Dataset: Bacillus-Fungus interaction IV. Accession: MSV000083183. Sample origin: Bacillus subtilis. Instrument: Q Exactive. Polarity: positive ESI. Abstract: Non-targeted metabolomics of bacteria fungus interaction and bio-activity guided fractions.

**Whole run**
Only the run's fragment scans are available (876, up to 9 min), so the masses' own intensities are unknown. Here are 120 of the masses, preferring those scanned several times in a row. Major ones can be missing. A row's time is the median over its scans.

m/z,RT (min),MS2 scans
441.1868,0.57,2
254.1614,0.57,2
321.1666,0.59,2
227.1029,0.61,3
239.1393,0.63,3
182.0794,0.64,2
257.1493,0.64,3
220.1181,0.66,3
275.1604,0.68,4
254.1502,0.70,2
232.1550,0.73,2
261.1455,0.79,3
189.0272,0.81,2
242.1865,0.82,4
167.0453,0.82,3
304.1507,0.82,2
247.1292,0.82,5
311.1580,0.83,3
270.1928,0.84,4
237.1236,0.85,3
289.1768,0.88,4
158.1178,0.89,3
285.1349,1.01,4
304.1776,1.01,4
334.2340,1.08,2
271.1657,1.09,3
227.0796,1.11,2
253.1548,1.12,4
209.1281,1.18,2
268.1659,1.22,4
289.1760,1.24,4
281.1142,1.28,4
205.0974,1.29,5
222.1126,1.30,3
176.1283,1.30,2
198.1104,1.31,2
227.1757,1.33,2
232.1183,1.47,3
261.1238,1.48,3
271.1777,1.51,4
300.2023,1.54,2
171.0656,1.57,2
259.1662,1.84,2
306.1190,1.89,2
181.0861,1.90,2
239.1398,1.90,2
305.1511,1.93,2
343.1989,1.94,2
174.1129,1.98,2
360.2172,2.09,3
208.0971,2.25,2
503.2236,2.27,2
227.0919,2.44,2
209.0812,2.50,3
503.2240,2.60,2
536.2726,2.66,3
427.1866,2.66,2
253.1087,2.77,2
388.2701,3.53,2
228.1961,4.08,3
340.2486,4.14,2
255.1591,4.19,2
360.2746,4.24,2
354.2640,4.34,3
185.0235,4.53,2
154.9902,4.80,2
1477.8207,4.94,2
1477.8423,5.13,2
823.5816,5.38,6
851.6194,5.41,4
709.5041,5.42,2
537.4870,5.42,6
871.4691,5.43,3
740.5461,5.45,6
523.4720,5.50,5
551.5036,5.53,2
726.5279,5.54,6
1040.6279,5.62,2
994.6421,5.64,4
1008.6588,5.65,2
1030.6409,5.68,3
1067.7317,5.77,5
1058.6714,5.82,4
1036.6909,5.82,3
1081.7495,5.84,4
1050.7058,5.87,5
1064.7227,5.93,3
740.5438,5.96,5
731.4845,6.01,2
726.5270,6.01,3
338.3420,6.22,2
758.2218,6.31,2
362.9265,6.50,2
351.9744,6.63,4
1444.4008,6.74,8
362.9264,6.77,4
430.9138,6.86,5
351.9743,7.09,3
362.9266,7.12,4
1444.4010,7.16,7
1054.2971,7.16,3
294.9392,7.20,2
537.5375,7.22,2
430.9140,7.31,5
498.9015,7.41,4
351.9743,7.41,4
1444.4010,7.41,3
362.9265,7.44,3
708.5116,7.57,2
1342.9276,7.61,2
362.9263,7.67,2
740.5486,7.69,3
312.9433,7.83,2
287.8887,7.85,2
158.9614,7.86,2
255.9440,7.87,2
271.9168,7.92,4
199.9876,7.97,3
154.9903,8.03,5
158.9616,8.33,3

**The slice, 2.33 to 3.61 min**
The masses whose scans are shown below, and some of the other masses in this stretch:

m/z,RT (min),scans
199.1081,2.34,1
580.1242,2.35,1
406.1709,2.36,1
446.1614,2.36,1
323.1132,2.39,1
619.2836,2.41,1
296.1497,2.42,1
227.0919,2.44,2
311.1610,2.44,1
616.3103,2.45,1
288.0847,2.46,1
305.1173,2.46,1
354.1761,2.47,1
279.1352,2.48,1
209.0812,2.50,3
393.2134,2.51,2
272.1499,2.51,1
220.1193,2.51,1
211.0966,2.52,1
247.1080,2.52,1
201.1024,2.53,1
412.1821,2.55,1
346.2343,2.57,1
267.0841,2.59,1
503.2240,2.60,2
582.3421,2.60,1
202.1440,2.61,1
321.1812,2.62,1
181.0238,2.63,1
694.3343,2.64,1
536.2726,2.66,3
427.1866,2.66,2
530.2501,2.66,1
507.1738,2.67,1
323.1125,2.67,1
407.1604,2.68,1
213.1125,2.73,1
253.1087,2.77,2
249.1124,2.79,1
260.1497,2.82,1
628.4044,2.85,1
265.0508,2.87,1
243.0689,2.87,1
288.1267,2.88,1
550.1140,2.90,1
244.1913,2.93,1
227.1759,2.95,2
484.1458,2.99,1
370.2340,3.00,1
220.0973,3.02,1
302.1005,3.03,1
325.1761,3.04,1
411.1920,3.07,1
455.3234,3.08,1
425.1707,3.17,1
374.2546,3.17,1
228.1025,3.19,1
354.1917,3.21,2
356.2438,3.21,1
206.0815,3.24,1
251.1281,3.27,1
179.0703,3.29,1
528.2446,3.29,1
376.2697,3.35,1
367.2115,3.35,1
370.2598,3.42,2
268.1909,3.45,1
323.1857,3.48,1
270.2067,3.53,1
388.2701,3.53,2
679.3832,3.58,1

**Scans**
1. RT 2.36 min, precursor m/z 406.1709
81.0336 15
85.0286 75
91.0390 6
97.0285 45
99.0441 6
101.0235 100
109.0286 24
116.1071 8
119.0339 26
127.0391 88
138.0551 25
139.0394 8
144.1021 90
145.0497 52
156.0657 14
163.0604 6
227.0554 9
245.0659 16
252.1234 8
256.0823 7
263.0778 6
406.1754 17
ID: Ion formula C17H28NO10+; adduct and structure open.

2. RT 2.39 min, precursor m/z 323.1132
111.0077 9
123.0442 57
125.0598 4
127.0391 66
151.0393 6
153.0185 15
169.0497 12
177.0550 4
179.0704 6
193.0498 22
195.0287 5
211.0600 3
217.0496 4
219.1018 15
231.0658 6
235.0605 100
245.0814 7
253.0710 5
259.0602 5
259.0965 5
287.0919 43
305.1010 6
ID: Assigned product ions: 287.0919 C16H15O5+, 235.0605 C12H11O5+, 127.0391 C6H7O3+, 123.0442 C7H7O2+. Ion formula C16H19O7+; adduct and structure open.

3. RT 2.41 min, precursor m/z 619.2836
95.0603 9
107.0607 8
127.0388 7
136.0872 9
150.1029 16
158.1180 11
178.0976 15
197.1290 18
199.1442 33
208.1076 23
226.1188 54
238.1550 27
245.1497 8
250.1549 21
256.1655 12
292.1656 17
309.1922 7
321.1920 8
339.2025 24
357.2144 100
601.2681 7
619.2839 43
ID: Low-mass fragments fit 158.1180 C8H16NO2+, 136.0872 C7H10N3+, 107.0607 C6H7N2+, 95.0603 C5H7N2+.

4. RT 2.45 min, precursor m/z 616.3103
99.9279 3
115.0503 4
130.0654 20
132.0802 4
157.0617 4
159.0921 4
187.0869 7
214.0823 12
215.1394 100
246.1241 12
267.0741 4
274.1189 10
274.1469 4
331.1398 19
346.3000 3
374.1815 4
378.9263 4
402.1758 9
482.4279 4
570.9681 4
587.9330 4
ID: C29H42N7O8+; most likely C29H41N7O8 as [M+H]+. No structure assigned. Class: Polypeptides.
Candidates for C29H41N7O8 [M+H]+, with the chance of each: CC(NC(=O)CNC(=O)C(Cc1c[nH]c2ccccc12)NC(=O)C(N)CO)C(=O)N1CCCC1C(=O)NC(C(=O)O)C(C)C (in silico): 0.13 | none of these: 0.87

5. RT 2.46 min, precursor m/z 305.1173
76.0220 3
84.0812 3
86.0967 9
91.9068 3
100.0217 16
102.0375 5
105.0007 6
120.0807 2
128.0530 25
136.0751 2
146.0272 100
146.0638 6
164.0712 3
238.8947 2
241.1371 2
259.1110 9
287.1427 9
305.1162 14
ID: C12H21N2O5S+; most likely C12H20N2O5S as [M+H]+. No structure assigned. Class: Carboxylic acids and derivatives.

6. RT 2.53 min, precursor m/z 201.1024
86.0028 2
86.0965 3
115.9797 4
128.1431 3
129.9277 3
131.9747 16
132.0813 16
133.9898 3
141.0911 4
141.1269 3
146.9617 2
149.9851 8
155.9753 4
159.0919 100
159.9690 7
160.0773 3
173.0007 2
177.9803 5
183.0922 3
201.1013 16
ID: Losses from the precursor: C2H2O to 159.0919. Peaks explained: 159.0919 C10H11N2+, 132.0813 C9H10N+. Ion formula probably C12H13N2O+.

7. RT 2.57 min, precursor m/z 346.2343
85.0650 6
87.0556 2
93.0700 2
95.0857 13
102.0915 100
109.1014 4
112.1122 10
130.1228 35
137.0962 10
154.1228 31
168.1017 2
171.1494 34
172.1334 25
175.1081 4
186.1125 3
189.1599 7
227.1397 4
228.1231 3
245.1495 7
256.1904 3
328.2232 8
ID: Fragment formulas: 172.1334 C9H18NO2+, 171.1494 C9H19N2O+, 154.1228 C9H16NO+, 130.1228 C7H16NO+, 102.0915 C5H12NO+, 95.0857 C7H11+. C16H32N3O5+; most likely C16H31N3O5 as [M+H]+. No structure assigned. Class: Carboxylic acids and derivatives.

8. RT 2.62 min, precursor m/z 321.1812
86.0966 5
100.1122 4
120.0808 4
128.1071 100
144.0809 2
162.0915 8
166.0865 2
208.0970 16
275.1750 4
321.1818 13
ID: Fragments: 208.0970 C11H14NO3+, 162.0915 C10H12NO+, 128.1071 C7H14NO+, 86.0966 C5H12N+. C17H25N2O4+; most likely C17H24N2O4 as [M+H]+. No structure assigned. Class: Carboxylic acids and derivatives.
Candidates for C17H24N2O4 [M+H]+, with the chance of each: CC(=O)NC(CC(C)C)C(=O)NC(Cc1ccccc1)C(=O)O: 0.14 | none of these: 0.86

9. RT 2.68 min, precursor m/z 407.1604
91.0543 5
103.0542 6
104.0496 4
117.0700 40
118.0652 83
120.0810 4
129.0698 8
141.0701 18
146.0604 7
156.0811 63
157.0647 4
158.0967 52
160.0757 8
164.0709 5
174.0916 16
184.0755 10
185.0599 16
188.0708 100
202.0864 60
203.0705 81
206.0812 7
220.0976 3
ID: Ion formula C23H23N2O5+; adduct and structure open. This ion alone may not settle the call.

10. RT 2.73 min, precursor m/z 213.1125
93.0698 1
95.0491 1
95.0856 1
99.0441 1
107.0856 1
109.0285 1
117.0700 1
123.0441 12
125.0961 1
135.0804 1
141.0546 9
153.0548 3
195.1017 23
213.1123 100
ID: Fragment formulas: 195.1017 C11H15O3+, 153.0548 C8H9O3+, 141.0546 C7H9O3+, 123.0441 C7H7O2+. C11H17O4+; most likely C11H16O4 as [M+H]+. No structure assigned.
Candidates for C11H16O4 [M+H]+, with the chance of each: 5-(1-hydroxybutyl)-4-methoxy-6-methyl-2H-pyran-2-one, CCCC(O)c1c(OC)cc(=O)oc1C: 0.24 | CCCC(O)Cc1cc(OC)cc(=O)o1 (in silico): 0.04 | none of these: 0.72

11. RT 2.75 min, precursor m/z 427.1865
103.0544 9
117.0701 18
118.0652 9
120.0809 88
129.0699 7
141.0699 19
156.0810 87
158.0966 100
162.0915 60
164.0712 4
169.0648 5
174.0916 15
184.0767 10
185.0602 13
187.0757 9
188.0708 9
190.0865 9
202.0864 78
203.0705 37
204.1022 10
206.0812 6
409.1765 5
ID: Fragments: 158.0966 C11H12N+, 156.0810 C11H10N+, 120.0809 C8H10N+. C23H27N2O6+; most likely C23H26N2O6 as [M+H]+. No structure assigned. Class: Carboxylic acids and derivatives.

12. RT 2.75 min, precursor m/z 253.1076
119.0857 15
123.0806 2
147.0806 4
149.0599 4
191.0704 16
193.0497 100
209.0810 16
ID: Assigned product ions: 209.0810 C11H13O4+, 193.0497 C10H9O4+, 191.0704 C11H11O3+, 147.0806 C10H11O+, 119.0857 C9H11+. C13H17O5+; most likely C13H16O5 as [M+H]+. No structure assigned.
Candidates for C13H16O5 [M+H]+, with the chance of each: 4-(3-hydroxybutanoyl)-3-methoxy-5-methylbenzoic acid, COc1cc(C(=O)O)cc(C)c1C(=O)CC(C)O: 0.50 | Pyrenochaetic acid E, COc1cc(C(=O)O)cc(C)c1C(=O)CCCO: 0.03 | none of these: 0.47

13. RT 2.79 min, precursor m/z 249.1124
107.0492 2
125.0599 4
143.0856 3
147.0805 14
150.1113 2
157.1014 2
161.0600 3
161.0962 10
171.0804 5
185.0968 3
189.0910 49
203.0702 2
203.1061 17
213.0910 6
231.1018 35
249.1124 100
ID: Assigned product ions: 231.1018 C14H15O3+, 189.0910 C12H13O2+. Ion formula C14H17O4+; adduct and structure open.

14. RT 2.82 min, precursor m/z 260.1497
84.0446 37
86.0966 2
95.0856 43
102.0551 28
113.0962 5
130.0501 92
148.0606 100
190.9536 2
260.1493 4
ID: Peaks explained: 148.0606 C5H10NO4+, 130.0501 C5H8NO3+, 113.0962 C7H13O+, 102.0551 C4H8NO2+, 95.0856 C7H11+, 84.0446 C4H6NO+. C12H22NO5+; most likely C12H21NO5 as [M+H]+. No structure assigned.
Candidates for C12H21NO5 [M+H]+, with the chance of each: CC(C)CCCC(=O)NC(CCC(=O)O)C(=O)O (in silico): 0.13 | Glu-C7:0, CCCCCCC(=O)NC(CCC(=O)O)C(=O)O (in silico): 0.04 | CCC(C)CCC(=O)NC(CCC(=O)O)C(=O)O (in silico): 0.03 | none of these: 0.80

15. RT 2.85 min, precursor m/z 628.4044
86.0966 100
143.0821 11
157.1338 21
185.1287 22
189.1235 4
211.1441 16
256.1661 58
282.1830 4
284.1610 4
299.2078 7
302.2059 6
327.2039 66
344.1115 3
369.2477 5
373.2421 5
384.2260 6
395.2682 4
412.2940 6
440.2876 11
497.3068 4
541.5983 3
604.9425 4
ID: Assigned product ions: 327.2039 C15H27N4O4+, 256.1661 C12H22N3O3+, 86.0966 C5H12N+. C29H54N7O8+; most likely C29H53N7O8 as [M+H]+. No structure assigned.

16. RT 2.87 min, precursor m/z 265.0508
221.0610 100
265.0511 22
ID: C11H14NaO4S+; most likely C11H14O4S as [M+Na]+. No structure assigned. This ion alone may not settle the call.

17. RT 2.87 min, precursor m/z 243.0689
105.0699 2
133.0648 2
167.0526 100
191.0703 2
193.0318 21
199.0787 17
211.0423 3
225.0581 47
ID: Elutes with scan 16, and the two masses fit one molecule, C11H14O4S, as [M+Na]+ there and [M+H]+ here. The ion is then C11H15O4S+.
Candidates for C11H14O4S [M+H]+, with the chance of each: COC(=CC(=O)O)C1=C(C)SC(C)CC1=O: 0.44 | COC(=CC(=O)O)C1=C(C)SC(=O)CC1C: 0.18 | 3,4-diethyl-5-methoxycarbonylthiophene-2-carboxylic acid, CCc1c(C(=O)O)sc(C(=O)OC)c1CC: 0.03 | none of these: 0.35

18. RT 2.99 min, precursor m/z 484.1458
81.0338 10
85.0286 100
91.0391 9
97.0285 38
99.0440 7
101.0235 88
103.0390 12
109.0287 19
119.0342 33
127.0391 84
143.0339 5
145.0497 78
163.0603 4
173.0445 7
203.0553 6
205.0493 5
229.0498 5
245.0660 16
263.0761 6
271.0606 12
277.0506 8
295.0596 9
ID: Assigned product ions: 101.0235 C4H5O3+, 85.0286 C4H5O2+. C21H26NO12+; most likely C21H22O12 as [M+NH4]+. No structure assigned.

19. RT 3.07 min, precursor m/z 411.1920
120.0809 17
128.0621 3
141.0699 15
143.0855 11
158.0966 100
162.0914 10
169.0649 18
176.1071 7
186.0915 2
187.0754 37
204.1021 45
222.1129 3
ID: C23H27N2O5+; most likely C23H26N2O5 as [M+H]+. No structure assigned. Class: Carboxylic acids and derivatives.

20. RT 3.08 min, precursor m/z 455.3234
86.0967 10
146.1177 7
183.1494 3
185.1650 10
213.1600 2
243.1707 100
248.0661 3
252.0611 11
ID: Fragment formulas: 243.1707 C12H23N2O3+, 185.1650 C10H21N2O+, 146.1177 C7H16NO2+, 86.0967 C5H12N+. C23H43N4O5+; most likely C23H42N4O5 as [M+H]+. No structure assigned. Class: Polypeptides.

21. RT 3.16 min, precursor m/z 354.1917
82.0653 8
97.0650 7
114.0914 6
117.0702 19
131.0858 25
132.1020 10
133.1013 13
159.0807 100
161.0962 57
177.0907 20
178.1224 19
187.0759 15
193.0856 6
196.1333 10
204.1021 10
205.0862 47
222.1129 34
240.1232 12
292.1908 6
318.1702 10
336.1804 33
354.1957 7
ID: Assigned ions: 205.0862 C12H13O3+, 161.0962 C11H13O+, 159.0807 C11H11O+. C18H28NO6+; most likely C18H27NO6 as [M+H]+. No structure assigned.

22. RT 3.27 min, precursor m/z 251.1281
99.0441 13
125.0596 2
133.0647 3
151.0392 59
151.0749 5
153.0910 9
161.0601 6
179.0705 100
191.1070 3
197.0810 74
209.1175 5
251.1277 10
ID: Assigned ions: 197.0810 C10H13O4+, 179.0705 C10H11O3+, 151.0392 C8H7O3+, 99.0441 C5H7O2+. C14H19O4+; most likely C14H18O4 as [M+H]+. No structure assigned.

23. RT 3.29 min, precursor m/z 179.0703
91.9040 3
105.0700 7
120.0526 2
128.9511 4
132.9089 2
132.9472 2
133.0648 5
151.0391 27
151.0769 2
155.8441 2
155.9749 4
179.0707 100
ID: Assigned product ions: 151.0391 C8H7O3+, 105.0700 C8H9+. Ion formula C10H11O3+; adduct and structure open.

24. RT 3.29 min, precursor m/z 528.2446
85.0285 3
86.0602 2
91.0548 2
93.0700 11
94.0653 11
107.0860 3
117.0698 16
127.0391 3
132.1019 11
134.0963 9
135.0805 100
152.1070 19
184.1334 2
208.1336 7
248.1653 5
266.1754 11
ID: Fragment formulas: 152.1070 C9H14NO+, 135.0805 C9H11O+, 117.0698 C9H9+. Ion formula C25H38NO11+; adduct and structure open.

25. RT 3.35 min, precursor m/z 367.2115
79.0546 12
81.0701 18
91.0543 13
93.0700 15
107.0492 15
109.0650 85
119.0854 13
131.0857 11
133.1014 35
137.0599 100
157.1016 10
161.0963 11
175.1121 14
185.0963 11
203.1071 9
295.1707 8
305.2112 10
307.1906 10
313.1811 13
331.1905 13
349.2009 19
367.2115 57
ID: Assigned ions: 349.2009 C20H29O5+, 137.0599 C8H9O2+, 133.1014 C10H13+, 109.0650 C7H9O+. Ion formula C20H31O6+; adduct and structure open.

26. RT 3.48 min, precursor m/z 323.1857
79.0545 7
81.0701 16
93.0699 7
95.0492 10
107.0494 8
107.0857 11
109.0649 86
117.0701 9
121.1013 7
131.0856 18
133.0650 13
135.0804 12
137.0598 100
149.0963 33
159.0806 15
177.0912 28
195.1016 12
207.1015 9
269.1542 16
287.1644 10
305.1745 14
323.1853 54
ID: Fragment formulas: 137.0598 C8H9O2+, 109.0649 C7H9O+. Ion formula C18H27O5+; adduct and structure open.

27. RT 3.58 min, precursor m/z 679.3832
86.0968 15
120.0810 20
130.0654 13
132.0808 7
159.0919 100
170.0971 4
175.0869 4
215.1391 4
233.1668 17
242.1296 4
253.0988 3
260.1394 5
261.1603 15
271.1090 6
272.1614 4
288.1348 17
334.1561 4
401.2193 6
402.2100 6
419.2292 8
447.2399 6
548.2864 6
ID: Assigned product ions: 159.0919 C10H11N2+, 120.0810 C8H10N+. C36H51N6O7+; most likely C36H50N6O7 as [M+H]+. No structure assigned.

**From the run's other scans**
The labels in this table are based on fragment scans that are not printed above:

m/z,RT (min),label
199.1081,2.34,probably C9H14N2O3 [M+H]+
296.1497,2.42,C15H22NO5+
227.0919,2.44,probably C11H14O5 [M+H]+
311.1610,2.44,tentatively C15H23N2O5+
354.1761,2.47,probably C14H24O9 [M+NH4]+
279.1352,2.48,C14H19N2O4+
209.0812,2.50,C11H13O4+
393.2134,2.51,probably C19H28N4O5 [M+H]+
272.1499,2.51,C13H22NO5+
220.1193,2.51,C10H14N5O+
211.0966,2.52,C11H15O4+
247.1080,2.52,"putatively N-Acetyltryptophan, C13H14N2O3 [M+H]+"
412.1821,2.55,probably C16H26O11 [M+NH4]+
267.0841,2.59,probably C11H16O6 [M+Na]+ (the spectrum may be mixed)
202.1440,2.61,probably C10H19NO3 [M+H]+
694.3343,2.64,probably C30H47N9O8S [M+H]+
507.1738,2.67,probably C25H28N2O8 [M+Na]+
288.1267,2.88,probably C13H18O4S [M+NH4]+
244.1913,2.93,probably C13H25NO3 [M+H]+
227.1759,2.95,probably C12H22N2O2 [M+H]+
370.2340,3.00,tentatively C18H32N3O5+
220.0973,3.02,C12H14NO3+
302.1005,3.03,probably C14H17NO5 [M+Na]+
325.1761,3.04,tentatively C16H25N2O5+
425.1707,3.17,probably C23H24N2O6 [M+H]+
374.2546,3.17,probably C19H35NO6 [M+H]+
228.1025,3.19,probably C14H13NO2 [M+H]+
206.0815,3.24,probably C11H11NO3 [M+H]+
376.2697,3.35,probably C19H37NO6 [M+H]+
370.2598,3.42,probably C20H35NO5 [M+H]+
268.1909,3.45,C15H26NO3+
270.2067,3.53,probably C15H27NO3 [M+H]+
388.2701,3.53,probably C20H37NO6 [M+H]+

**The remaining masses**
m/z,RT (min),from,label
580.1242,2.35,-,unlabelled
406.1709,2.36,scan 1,C17H28NO10+
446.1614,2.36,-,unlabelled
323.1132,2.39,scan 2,C16H19O7+
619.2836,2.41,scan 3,unlabelled
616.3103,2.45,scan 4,probably C29H41N7O8 [M+H]+
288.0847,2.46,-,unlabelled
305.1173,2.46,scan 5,probably C12H20N2O5S [M+H]+
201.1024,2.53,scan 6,tentatively C12H13N2O+
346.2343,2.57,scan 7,probably C16H31N3O5 [M+H]+
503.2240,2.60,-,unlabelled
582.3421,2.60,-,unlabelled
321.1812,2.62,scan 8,probably C17H24N2O4 [M+H]+
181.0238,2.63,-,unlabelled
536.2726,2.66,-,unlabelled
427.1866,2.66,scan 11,probably C23H26N2O6 [M+H]+
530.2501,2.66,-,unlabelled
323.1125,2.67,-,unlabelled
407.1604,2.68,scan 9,probably C23H23N2O5+
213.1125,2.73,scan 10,probably C11H16O4 [M+H]+
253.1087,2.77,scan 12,probably C13H16O5 [M+H]+
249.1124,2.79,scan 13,C14H17O4+
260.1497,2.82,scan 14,probably C12H21NO5 [M+H]+
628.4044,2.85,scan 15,probably C29H53N7O8 [M+H]+
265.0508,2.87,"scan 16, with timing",probably [M+Na]+ of the molecule that gives 243.0689 (C11H14O4S)
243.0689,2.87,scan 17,probably C11H14O4S [M+H]+
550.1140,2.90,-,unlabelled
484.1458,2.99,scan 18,probably C21H22O12 [M+NH4]+
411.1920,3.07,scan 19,probably C23H26N2O5 [M+H]+
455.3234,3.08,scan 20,probably C23H42N4O5 [M+H]+
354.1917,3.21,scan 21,probably C18H27NO6 [M+H]+
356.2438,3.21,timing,probably [M+H-H2O]+ of the molecule that gives 374.2546 (C19H35NO6)
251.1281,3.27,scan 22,probably C14H18O4 [M+H]+
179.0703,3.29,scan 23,C10H11O3+
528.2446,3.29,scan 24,C25H38NO11+
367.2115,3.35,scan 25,C20H31O6+
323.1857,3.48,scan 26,C18H27O5+
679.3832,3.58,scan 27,probably C36H50N6O7 [M+H]+

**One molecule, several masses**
- At 2.87 min, 2 masses probably come from one molecule, C11H14O4S: 243.0689 [M+H]+ and 265.0508 [M+Na]+.
- At 3.17 min, 2 masses probably come from one molecule, C19H35NO6: 374.2546 [M+H]+ and 356.2438 [M+H-H2O]+.